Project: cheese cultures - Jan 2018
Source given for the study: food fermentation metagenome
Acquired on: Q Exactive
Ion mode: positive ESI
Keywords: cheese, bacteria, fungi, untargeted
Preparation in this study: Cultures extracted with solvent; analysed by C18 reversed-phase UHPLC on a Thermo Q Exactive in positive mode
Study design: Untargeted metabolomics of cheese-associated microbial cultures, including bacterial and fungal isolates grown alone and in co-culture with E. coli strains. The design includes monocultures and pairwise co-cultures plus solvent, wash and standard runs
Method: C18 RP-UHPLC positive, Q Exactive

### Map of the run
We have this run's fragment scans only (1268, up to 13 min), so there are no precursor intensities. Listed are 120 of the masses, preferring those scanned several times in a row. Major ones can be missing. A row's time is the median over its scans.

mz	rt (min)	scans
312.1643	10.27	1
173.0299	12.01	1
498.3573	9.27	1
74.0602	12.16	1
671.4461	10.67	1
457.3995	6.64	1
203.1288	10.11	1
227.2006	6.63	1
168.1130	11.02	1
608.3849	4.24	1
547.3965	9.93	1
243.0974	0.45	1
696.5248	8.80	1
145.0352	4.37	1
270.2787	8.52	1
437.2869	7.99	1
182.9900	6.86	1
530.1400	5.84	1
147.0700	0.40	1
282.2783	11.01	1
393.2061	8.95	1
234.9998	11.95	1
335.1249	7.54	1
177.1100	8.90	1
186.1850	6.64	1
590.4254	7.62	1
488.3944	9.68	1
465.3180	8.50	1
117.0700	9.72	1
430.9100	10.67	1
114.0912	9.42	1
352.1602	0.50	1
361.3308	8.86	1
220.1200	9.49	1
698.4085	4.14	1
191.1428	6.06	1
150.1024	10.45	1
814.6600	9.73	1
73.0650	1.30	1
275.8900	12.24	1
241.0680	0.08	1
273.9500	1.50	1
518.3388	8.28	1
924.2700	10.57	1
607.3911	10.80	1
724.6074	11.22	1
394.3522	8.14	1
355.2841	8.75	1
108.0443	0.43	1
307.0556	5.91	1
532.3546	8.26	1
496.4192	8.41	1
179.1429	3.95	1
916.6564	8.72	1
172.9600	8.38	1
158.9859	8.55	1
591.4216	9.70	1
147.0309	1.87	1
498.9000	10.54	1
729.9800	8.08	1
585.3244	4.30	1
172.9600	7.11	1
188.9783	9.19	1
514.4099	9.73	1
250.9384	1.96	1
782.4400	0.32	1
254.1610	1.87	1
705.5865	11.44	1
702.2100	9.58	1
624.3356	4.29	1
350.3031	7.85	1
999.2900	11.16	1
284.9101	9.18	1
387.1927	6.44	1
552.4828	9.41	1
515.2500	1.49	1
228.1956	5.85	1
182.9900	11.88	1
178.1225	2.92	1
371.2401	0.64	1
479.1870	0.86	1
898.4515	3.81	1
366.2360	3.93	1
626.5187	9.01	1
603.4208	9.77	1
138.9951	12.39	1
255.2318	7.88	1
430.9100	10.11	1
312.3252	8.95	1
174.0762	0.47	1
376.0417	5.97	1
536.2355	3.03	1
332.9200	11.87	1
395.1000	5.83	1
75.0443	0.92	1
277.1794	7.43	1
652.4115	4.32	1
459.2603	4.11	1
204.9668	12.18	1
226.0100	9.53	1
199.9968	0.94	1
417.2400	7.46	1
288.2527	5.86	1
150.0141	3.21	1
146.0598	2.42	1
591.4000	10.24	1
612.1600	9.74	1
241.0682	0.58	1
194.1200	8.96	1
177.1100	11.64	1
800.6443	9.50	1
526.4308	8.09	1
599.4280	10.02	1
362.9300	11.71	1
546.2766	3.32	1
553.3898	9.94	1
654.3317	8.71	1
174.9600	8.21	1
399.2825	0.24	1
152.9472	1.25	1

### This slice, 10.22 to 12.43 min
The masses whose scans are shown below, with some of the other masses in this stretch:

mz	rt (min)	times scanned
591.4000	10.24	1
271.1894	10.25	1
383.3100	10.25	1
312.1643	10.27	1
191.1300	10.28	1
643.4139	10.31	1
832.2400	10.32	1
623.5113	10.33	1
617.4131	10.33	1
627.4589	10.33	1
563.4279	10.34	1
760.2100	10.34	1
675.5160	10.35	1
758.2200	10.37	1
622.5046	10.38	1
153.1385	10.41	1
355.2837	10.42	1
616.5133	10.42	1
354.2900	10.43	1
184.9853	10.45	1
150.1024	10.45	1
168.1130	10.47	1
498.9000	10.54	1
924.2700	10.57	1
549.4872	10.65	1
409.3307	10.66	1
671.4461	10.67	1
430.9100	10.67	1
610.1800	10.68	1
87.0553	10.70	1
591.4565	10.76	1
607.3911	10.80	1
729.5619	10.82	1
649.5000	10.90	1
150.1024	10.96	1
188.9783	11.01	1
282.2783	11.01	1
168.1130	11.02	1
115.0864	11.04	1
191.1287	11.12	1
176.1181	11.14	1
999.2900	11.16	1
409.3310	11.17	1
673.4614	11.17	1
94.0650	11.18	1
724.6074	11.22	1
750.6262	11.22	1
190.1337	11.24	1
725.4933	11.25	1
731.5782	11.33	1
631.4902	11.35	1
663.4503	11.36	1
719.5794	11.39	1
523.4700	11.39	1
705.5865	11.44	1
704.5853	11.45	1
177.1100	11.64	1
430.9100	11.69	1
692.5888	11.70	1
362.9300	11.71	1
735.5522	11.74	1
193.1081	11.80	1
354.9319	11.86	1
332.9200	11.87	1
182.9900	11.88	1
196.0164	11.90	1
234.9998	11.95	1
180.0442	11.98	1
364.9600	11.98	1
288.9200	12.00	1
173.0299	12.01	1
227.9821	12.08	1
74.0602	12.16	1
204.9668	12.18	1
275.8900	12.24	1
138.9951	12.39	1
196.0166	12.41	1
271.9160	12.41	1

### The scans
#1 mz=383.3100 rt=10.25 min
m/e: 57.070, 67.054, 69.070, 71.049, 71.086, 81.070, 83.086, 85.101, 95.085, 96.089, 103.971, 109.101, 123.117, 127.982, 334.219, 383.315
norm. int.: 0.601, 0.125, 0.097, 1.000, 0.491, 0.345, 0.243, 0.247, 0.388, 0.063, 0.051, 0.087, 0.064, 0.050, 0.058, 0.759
Low-mass fragments fit 123.117 C9H15+, 109.101 C8H13+, 95.085 C7H11+, 85.101 C6H13+, 83.086 C6H11+, 81.070 C6H9+, 71.086 C5H11+, 71.049 C4H7O+, 69.070 C5H9+, 67.054 C5H7+, 57.070 C4H9+. No formula scored well. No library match.

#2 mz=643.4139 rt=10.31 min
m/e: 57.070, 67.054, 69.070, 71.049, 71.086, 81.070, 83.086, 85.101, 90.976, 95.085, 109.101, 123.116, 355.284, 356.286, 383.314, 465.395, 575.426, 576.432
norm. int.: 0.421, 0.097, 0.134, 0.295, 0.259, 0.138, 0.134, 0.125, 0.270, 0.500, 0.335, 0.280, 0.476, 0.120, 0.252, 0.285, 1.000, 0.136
Low-mass fragments fit 123.116 C9H15+, 109.101 C8H13+, 95.085 C7H11+, 85.101 C6H13+, 83.086 C6H11+, 81.070 C6H9+, 71.086 C5H11+, 71.049 C4H7O+, 69.070 C5H9+, 67.054 C5H7+, 57.070 C4H9+. No formula scored well. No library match.

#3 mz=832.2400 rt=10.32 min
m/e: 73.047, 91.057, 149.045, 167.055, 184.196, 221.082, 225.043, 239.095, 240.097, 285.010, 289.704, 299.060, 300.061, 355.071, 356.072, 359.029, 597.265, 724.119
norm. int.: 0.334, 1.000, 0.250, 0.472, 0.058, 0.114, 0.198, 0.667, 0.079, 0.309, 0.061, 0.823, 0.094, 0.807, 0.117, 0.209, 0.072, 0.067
Reads as siloxane background ion.

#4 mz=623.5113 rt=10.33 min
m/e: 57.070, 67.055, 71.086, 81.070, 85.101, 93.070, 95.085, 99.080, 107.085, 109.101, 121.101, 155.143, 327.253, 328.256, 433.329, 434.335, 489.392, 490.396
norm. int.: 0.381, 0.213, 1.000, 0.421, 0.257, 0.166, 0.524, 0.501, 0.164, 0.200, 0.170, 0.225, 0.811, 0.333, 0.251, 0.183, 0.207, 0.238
Low-mass fragments fit 155.143 C10H19O+, 121.101 C9H13+, 109.101 C8H13+, 107.085 C8H11+, 99.080 C6H11O+, 95.085 C7H11+, 93.070 C7H9+, 85.101 C6H13+, 81.070 C6H9+, 71.086 C5H11+, 67.055 C5H7+, 57.070 C4H9+. No formula scored well. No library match.

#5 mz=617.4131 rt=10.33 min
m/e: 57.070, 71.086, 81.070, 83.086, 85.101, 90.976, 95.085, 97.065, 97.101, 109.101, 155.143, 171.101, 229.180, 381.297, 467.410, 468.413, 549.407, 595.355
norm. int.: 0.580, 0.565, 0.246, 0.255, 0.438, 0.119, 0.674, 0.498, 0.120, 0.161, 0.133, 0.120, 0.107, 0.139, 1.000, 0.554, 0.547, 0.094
Low-mass fragments fit 155.143 C10H19O+, 109.101 C8H13+, 97.101 C7H13+, 97.065 C6H9O+, 95.085 C7H11+, 85.101 C6H13+, 83.086 C6H11+, 81.070 C6H9+, 71.086 C5H11+, 57.070 C4H9+. No formula scored well. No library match.

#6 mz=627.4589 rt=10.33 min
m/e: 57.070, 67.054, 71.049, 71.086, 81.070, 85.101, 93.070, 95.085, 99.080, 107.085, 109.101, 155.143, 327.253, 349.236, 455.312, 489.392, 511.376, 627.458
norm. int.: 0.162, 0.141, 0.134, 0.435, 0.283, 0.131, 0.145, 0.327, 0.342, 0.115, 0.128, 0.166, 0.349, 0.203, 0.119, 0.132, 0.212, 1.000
Ion formula probably C37H64NaO6+.
Annotated peaks:
- 57.070 C4H9+
- 67.054 C5H7+
- 71.049 C4H7O+
- 71.086 C5H11+
- 81.070 C6H9+
- 85.101 C6H13+
- 93.070 C7H9+
- 95.085 C7H11+
- 99.080 C6H11O+
- 107.085 C8H11+
- 109.101 C8H13+
- 155.143 C10H19O+
- 327.253 C19H35O4+
- 455.312 C27H44NaO4+ loss of C10H20O2
- 511.376 C31H52NaO4+ loss of C6H12O2
- 627.458 C37H64NaO6+ (precursor)

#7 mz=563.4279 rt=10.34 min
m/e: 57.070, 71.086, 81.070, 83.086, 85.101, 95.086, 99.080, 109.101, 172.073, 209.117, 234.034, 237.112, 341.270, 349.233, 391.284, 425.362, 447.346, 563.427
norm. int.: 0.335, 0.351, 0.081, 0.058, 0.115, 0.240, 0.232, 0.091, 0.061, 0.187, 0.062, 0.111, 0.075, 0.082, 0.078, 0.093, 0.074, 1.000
Ion formula probably C32H60NaO6+.
Annotated peaks:
- 57.070 C4H9+
- 71.086 C5H11+
- 81.070 C6H9+
- 83.086 C6H11+
- 85.101 C6H13+
- 95.086 C7H11+
- 99.080 C6H11O+
- 109.101 C8H13+
- 209.117 C12H17O3+
- 237.112 C13H17O4+
- 341.270 C20H37O4+
- 349.233 C19H34NaO4+
- 425.362 C26H49O4+ loss of C6H11NaO2
- 447.346 C26H48NaO4+ loss of C6H12O2
- 563.427 C32H60NaO6+ (precursor)

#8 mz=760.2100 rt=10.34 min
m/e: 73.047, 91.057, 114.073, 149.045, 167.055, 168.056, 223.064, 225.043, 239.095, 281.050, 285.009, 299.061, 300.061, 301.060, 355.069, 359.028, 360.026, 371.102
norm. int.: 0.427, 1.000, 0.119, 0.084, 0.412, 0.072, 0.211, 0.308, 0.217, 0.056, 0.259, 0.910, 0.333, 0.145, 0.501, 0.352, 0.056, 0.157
Reads as siloxane background ion.

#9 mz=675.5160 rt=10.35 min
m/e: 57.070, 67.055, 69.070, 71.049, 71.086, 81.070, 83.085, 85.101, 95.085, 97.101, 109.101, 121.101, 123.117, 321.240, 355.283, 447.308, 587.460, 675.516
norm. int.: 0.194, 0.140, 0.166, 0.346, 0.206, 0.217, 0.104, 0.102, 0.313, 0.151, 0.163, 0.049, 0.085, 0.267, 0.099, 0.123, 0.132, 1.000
Ion formula probably C39H72NaO7+.
Annotated peaks:
- 57.070 C4H9+
- 67.055 C5H7+
- 69.070 C5H9+
- 71.049 C4H7O+
- 71.086 C5H11+
- 81.070 C6H9+
- 83.085 C6H11+
- 85.101 C6H13+
- 95.085 C7H11+
- 97.101 C7H13+
- 109.101 C8H13+
- 121.101 C9H13+
- 123.117 C9H15+
- 321.240 C18H34NaO3+
- 447.308 C25H44NaO5+
- 675.516 C39H72NaO7+ (precursor)

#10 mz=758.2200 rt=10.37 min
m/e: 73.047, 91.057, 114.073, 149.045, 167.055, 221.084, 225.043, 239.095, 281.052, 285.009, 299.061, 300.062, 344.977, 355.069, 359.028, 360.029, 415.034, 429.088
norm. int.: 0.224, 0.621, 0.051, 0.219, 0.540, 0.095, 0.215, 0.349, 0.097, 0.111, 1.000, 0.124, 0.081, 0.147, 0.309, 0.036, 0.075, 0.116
Reads as siloxane background ion.

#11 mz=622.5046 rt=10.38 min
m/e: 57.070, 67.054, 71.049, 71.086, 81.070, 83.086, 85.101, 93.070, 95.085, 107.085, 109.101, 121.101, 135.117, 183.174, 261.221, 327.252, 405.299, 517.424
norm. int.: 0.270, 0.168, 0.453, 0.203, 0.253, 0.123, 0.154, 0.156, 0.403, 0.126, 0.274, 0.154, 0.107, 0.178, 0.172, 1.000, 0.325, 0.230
Ion formula probably C37H68NO6+.
Annotated peaks:
- 57.070 C4H9+
- 67.054 C5H7+
- 71.049 C4H7O+
- 71.086 C5H11+
- 81.070 C6H9+
- 83.086 C6H11+
- 85.101 C6H13+
- 93.070 C7H9+
- 95.085 C7H11+
- 107.085 C8H11+
- 109.101 C8H13+
- 121.101 C9H13+
- 135.117 C10H15+
- 183.174 C12H23O+
- 261.221 C18H29O+
- 327.252 C19H35O4+
- 405.299 C25H41O4+
- 517.424 C33H57O4+ loss of C4H11NO2

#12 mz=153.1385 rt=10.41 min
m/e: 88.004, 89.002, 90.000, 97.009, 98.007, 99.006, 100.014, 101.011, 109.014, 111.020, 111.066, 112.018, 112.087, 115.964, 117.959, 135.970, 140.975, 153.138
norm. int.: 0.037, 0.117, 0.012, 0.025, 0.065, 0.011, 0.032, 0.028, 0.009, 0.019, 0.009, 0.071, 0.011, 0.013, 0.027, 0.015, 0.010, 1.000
Composition C9H17N2+; not identified further. This ion alone may not settle the call.

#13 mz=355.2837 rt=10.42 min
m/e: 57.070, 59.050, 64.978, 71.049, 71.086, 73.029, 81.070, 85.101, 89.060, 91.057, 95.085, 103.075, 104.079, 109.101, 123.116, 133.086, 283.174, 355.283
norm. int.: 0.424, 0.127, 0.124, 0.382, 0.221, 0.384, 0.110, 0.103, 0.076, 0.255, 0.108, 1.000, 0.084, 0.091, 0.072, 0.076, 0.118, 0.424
Ion formula probably C21H39O4+.
Annotated peaks:
- 57.070 C4H9+
- 59.050 C3H7O+
- 71.049 C4H7O+
- 71.086 C5H11+
- 73.029 C3H5O2+
- 81.070 C6H9+
- 85.101 C6H13+
- 95.085 C7H11+
- 103.075 C5H11O2+
- 109.101 C8H13+
- 123.116 C9H15+
- 355.283 C21H39O4+ (precursor)

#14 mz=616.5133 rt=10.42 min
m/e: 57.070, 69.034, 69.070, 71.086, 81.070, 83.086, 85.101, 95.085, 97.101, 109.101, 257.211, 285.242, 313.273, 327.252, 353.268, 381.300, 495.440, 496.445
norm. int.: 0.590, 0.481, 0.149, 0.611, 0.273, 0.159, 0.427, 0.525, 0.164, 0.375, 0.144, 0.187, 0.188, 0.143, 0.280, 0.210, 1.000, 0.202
Ion formula probably C35H70NO7+.
Annotated peaks:
- 57.070 C4H9+
- 69.034 C4H5O+
- 69.070 C5H9+
- 71.086 C5H11+
- 81.070 C6H9+
- 83.086 C6H11+
- 85.101 C6H13+
- 95.085 C7H11+
- 97.101 C7H13+
- 109.101 C8H13+
- 257.211 C15H29O3+
- 285.242 C17H33O3+
- 313.273 C19H37O3+
- 327.252 C19H35O4+
- 495.440 C31H59O4+ loss of C4H11NO3

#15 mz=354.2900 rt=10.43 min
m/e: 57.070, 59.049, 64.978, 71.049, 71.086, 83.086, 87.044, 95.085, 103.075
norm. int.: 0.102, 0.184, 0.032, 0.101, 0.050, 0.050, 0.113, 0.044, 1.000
Low-mass fragments fit 87.044 C4H7O2+, 71.049 C4H7O+, 59.049 C3H7O+, 57.070 C4H9+. No formula scored well. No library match.

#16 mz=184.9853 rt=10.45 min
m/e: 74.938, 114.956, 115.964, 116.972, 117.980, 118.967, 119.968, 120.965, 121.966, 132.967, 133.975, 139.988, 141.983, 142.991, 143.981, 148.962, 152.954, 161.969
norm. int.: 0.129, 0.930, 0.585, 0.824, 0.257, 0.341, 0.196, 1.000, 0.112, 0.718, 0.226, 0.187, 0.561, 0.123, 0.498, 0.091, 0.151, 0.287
Reads as inorganic or metal-containing ion.

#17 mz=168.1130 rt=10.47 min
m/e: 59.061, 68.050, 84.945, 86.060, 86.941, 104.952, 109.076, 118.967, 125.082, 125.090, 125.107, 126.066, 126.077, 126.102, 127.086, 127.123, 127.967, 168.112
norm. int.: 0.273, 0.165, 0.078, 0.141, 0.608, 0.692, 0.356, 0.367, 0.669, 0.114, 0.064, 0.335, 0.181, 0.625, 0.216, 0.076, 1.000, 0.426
Composition C8H14N3O+; not identified further. This ion alone may not settle the call.

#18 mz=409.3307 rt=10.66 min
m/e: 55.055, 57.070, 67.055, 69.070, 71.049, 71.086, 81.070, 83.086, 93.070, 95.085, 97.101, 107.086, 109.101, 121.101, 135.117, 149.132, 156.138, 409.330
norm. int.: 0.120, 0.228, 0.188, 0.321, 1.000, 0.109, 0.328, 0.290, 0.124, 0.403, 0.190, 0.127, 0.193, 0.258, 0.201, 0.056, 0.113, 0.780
Composition C25H45O4+; not identified further.
Annotated peaks:
- 55.055 C4H7+
- 57.070 C4H9+
- 67.055 C5H7+
- 69.070 C5H9+
- 71.049 C4H7O+
- 71.086 C5H11+
- 81.070 C6H9+
- 83.086 C6H11+
- 93.070 C7H9+
- 95.085 C7H11+
- 97.101 C7H13+
- 107.086 C8H11+
- 109.101 C8H13+
- 121.101 C9H13+
- 135.117 C10H15+
- 149.132 C11H17+
- 409.330 C25H45O4+ (precursor)

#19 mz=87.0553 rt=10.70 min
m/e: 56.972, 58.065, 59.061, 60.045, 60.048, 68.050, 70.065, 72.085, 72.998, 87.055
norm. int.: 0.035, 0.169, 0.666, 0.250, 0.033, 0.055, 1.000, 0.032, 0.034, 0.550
C3H7N2O+; most likely C3H6N2O as [M+H]+. No structure assigned.

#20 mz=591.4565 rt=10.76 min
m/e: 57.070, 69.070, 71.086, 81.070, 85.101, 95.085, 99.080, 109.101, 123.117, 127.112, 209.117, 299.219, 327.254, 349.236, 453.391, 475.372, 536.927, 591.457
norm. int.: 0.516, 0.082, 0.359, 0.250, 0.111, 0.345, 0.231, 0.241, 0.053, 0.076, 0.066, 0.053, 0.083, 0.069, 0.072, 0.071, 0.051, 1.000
Ion formula probably C34H64NaO6+.
Annotated peaks:
- 57.070 C4H9+
- 69.070 C5H9+
- 71.086 C5H11+
- 81.070 C6H9+
- 85.101 C6H13+
- 95.085 C7H11+
- 99.080 C6H11O+
- 109.101 C8H13+
- 123.117 C9H15+
- 127.112 C8H15O+
- 209.117 C12H17O3+
- 299.219 C15H32NaO4+
- 327.254 C19H35O4+
- 349.236 C19H34NaO4+
- 453.391 C26H54NaO4+ loss of C8H10O2
- 591.457 C34H64NaO6+ (precursor)

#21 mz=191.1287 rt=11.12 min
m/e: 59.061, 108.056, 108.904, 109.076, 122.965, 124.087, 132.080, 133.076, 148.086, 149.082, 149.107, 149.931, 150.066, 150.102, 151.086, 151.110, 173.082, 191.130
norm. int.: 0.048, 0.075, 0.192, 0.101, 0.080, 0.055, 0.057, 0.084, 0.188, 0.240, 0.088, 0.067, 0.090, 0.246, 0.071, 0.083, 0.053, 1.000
Ion formula probably C10H15N4+. This ion alone may not settle the call.
Annotated peaks:
- 59.061 C2H7N2+ loss of C8H8N2
- 108.056 C5H6N3+ loss of C5H9N
- 109.076 C6H9N2+ loss of C4H6N2
- 124.087 C6H10N3+ loss of C4H5N
- 132.080 C9H10N+ loss of CH5N3
- 133.076 C8H9N2+ loss of C2H6N2
- 148.086 C8H10N3+ loss of C2H5N
- 149.082 C7H9N4+ loss of C3H6
- 149.107 C9H13N2+ loss of CH2N2
- 150.102 C8H12N3+ loss of C2H3N
- 151.110 C8H13N3+•
- 191.130 C10H15N4+ (precursor)

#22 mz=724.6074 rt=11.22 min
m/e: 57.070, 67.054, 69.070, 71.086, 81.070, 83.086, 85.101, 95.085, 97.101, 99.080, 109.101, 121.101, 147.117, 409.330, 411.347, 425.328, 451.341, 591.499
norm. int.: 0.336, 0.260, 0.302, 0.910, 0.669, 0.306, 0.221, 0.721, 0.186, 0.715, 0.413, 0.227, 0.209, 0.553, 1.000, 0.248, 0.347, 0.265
Ion formula probably C43H82NO7+.
Annotated peaks:
- 57.070 C4H9+
- 67.054 C5H7+
- 69.070 C5H9+
- 71.086 C5H11+
- 81.070 C6H9+
- 83.086 C6H11+
- 85.101 C6H13+
- 95.085 C7H11+
- 97.101 C7H13+
- 99.080 C6H11O+
- 109.101 C8H13+
- 121.101 C9H13+
- 147.117 C11H15+
- 409.330 C25H45O4+
- 411.347 C25H47O4+
- 425.328 C25H45O5+
- 451.341 C27H47O5+
- 591.499 C37H67O5+ loss of C6H15NO2

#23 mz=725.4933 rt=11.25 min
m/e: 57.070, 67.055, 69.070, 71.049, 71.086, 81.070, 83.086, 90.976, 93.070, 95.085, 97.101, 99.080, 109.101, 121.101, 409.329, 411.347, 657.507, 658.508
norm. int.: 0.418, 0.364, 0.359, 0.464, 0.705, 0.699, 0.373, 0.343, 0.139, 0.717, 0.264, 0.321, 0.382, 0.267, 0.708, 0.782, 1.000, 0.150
Low-mass fragments fit 121.101 C9H13+, 109.101 C8H13+, 97.101 C7H13+, 95.085 C7H11+, 93.070 C7H9+, 83.086 C6H11+, 81.070 C6H9+, 71.086 C5H11+, 71.049 C4H7O+, 69.070 C5H9+, 67.055 C5H7+, 57.070 C4H9+. Formula candidates: C39H69N2O10+, score 0.23. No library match.

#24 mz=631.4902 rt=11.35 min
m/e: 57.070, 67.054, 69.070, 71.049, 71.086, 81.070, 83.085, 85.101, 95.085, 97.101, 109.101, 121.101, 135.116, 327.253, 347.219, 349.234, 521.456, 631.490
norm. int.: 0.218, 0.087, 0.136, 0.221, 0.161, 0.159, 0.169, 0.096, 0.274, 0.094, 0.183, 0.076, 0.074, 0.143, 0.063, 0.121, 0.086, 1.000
Ion formula probably C37H68NaO6+.
Annotated peaks:
- 57.070 C4H9+
- 67.054 C5H7+
- 69.070 C5H9+
- 71.049 C4H7O+
- 71.086 C5H11+
- 81.070 C6H9+
- 83.085 C6H11+
- 85.101 C6H13+
- 95.085 C7H11+
- 97.101 C7H13+
- 109.101 C8H13+
- 121.101 C9H13+
- 135.116 C10H15+
- 327.253 C19H35O4+
- 347.219 C19H32NaO4+
- 349.234 C19H34NaO4+
- 631.490 C37H68NaO6+ (precursor)

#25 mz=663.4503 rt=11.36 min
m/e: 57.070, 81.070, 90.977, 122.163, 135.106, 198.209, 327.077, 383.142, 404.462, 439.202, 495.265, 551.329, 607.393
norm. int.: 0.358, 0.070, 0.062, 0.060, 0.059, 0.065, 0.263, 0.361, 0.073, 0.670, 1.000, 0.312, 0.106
Likely Tris(2,4-di-tert-butylphenyl)phosphate, CC(C)(C)c1ccc(OP(=O)(Oc2ccc(C(C)(C)C)cc2C(C)(C)C)Oc2ccc(C(C)(C)C)cc2C(C)(C)C)c(C(C)(C)C)c1 or a close isomer (C42H63O4P, [M+H]+). Class: Organic phosphoric acids and derivatives.
Annotated peaks:
- 57.070 C4H9+
- 81.070 C6H9+
- 327.077 C18H16O4P+
- 383.142 C22H24O4P+
- 439.202 C26H32O4P+
- 495.265 C30H40O4P+ loss of C12H24
- 551.329 C34H48O4P+ loss of C8H16
- 607.393 C38H56O4P+ loss of C4H8
Chance of each structure for C42H63O4P [M+H]+:
- Tris(2,4-di-tert-butylphenyl)phosphate, CC(C)(C)c1ccc(OP(=O)(Oc2ccc(C(C)(C)C)cc2C(C)(C)C)Oc2ccc(C(C)(C)C)cc2C(C)(C)C)c(C(C)(C)C)c1 (0.48)
- tris(3,5-ditert-butylphenyl) phosphate, CC(C)(C)c1cc(OP(=O)(Oc2cc(C(C)(C)C)cc(C(C)(C)C)c2)Oc2cc(C(C)(C)C)cc(C(C)(C)C)c2)cc(C(C)(C)C)c1 (0.05)
- tris[2-(2,4,4-trimethylpentan-2-yl)phenyl] phosphate, CC(C)(C)CC(C)(C)c1ccccc1OP(=O)(Oc1ccccc1C(C)(C)CC(C)(C)C)Oc1ccccc1C(C)(C)CC(C)(C)C (0.05)
- other (0.42)

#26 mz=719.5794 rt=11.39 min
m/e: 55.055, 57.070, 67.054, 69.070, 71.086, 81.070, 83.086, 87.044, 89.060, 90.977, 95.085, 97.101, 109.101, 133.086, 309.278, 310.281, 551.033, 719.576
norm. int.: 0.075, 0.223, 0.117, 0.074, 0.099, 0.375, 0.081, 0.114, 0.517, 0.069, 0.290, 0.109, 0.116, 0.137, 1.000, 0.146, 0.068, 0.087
Low-mass fragments fit 109.101 C8H13+, 97.101 C7H13+, 95.085 C7H11+, 89.060 C4H9O2+, 87.044 C4H7O2+, 83.086 C6H11+, 81.070 C6H9+, 71.086 C5H11+, 69.070 C5H9+, 67.054 C5H7+, 57.070 C4H9+, 55.055 C4H7+. Often a marker: 89.060 (polyethylene glycol unit); isomers are possible. Formula candidates: C39H79N2O9+, score 0.30. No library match.

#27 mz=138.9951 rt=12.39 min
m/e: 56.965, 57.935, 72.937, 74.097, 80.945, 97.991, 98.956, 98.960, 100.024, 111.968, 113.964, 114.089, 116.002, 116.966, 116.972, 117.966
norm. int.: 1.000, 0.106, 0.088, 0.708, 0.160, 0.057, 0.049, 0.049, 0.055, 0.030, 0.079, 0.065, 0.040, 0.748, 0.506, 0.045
Reads as inorganic or metal-containing ion.

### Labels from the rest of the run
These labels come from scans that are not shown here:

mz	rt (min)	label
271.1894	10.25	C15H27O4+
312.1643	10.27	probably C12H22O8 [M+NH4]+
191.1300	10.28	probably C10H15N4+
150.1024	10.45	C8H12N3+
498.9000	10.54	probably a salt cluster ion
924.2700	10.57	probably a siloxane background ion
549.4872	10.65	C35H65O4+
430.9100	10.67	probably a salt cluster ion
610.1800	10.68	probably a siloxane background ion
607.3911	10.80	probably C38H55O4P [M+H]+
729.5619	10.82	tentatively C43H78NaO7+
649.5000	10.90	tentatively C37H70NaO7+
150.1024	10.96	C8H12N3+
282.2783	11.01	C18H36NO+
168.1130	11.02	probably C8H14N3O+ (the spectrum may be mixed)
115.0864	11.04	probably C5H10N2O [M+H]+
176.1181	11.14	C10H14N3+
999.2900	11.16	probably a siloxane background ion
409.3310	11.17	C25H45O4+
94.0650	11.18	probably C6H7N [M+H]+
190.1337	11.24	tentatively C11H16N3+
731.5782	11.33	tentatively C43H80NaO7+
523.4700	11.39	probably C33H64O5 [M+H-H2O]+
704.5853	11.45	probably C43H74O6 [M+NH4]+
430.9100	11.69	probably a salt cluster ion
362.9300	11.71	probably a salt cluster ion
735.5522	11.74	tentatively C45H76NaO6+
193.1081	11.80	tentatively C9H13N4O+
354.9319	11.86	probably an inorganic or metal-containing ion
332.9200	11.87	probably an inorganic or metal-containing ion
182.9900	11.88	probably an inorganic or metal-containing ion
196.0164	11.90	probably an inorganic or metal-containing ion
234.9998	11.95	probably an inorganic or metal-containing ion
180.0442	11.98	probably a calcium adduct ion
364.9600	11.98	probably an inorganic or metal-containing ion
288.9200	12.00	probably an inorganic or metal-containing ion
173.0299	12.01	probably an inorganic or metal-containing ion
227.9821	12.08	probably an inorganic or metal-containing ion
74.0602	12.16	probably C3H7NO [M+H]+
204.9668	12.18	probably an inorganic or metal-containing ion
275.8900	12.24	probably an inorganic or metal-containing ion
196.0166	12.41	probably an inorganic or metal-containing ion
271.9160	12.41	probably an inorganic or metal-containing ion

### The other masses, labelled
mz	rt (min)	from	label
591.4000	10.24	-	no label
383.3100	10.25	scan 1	no label
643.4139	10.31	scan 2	no label
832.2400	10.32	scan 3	probably a siloxane background ion
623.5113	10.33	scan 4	no label
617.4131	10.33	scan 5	no label
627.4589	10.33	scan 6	tentatively C37H64NaO6+
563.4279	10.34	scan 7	tentatively C32H60NaO6+
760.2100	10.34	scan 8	probably a siloxane background ion
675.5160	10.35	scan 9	tentatively C39H72NaO7+
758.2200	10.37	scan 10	probably a siloxane background ion
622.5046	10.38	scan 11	tentatively C37H68NO6+
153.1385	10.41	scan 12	probably C9H17N2+
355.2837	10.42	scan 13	tentatively C21H39O4+
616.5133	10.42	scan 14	tentatively C35H70NO7+
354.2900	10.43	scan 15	no label
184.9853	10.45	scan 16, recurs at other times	probably an inorganic or metal-containing ion (perhaps background, or a peak's tail)
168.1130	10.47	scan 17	probably C8H14N3O+
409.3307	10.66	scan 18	C25H45O4+
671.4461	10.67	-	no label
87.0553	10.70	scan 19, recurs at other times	probably C3H6N2O [M+H]+ (perhaps background, or a peak's tail)
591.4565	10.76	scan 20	tentatively C34H64NaO6+
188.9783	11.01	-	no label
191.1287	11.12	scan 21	tentatively C10H15N4+
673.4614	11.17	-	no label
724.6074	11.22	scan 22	tentatively C43H82NO7+
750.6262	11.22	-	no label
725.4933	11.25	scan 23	no label
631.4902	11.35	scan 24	tentatively C37H68NaO6+
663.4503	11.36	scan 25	likely Tris(2,4-di-tert-butylphenyl)phosphate or an isomer, C42H63O4P [M+H]+, usually a lab contaminant
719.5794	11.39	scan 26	no label
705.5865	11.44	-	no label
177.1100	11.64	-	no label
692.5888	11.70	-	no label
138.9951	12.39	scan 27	probably an inorganic or metal-containing ion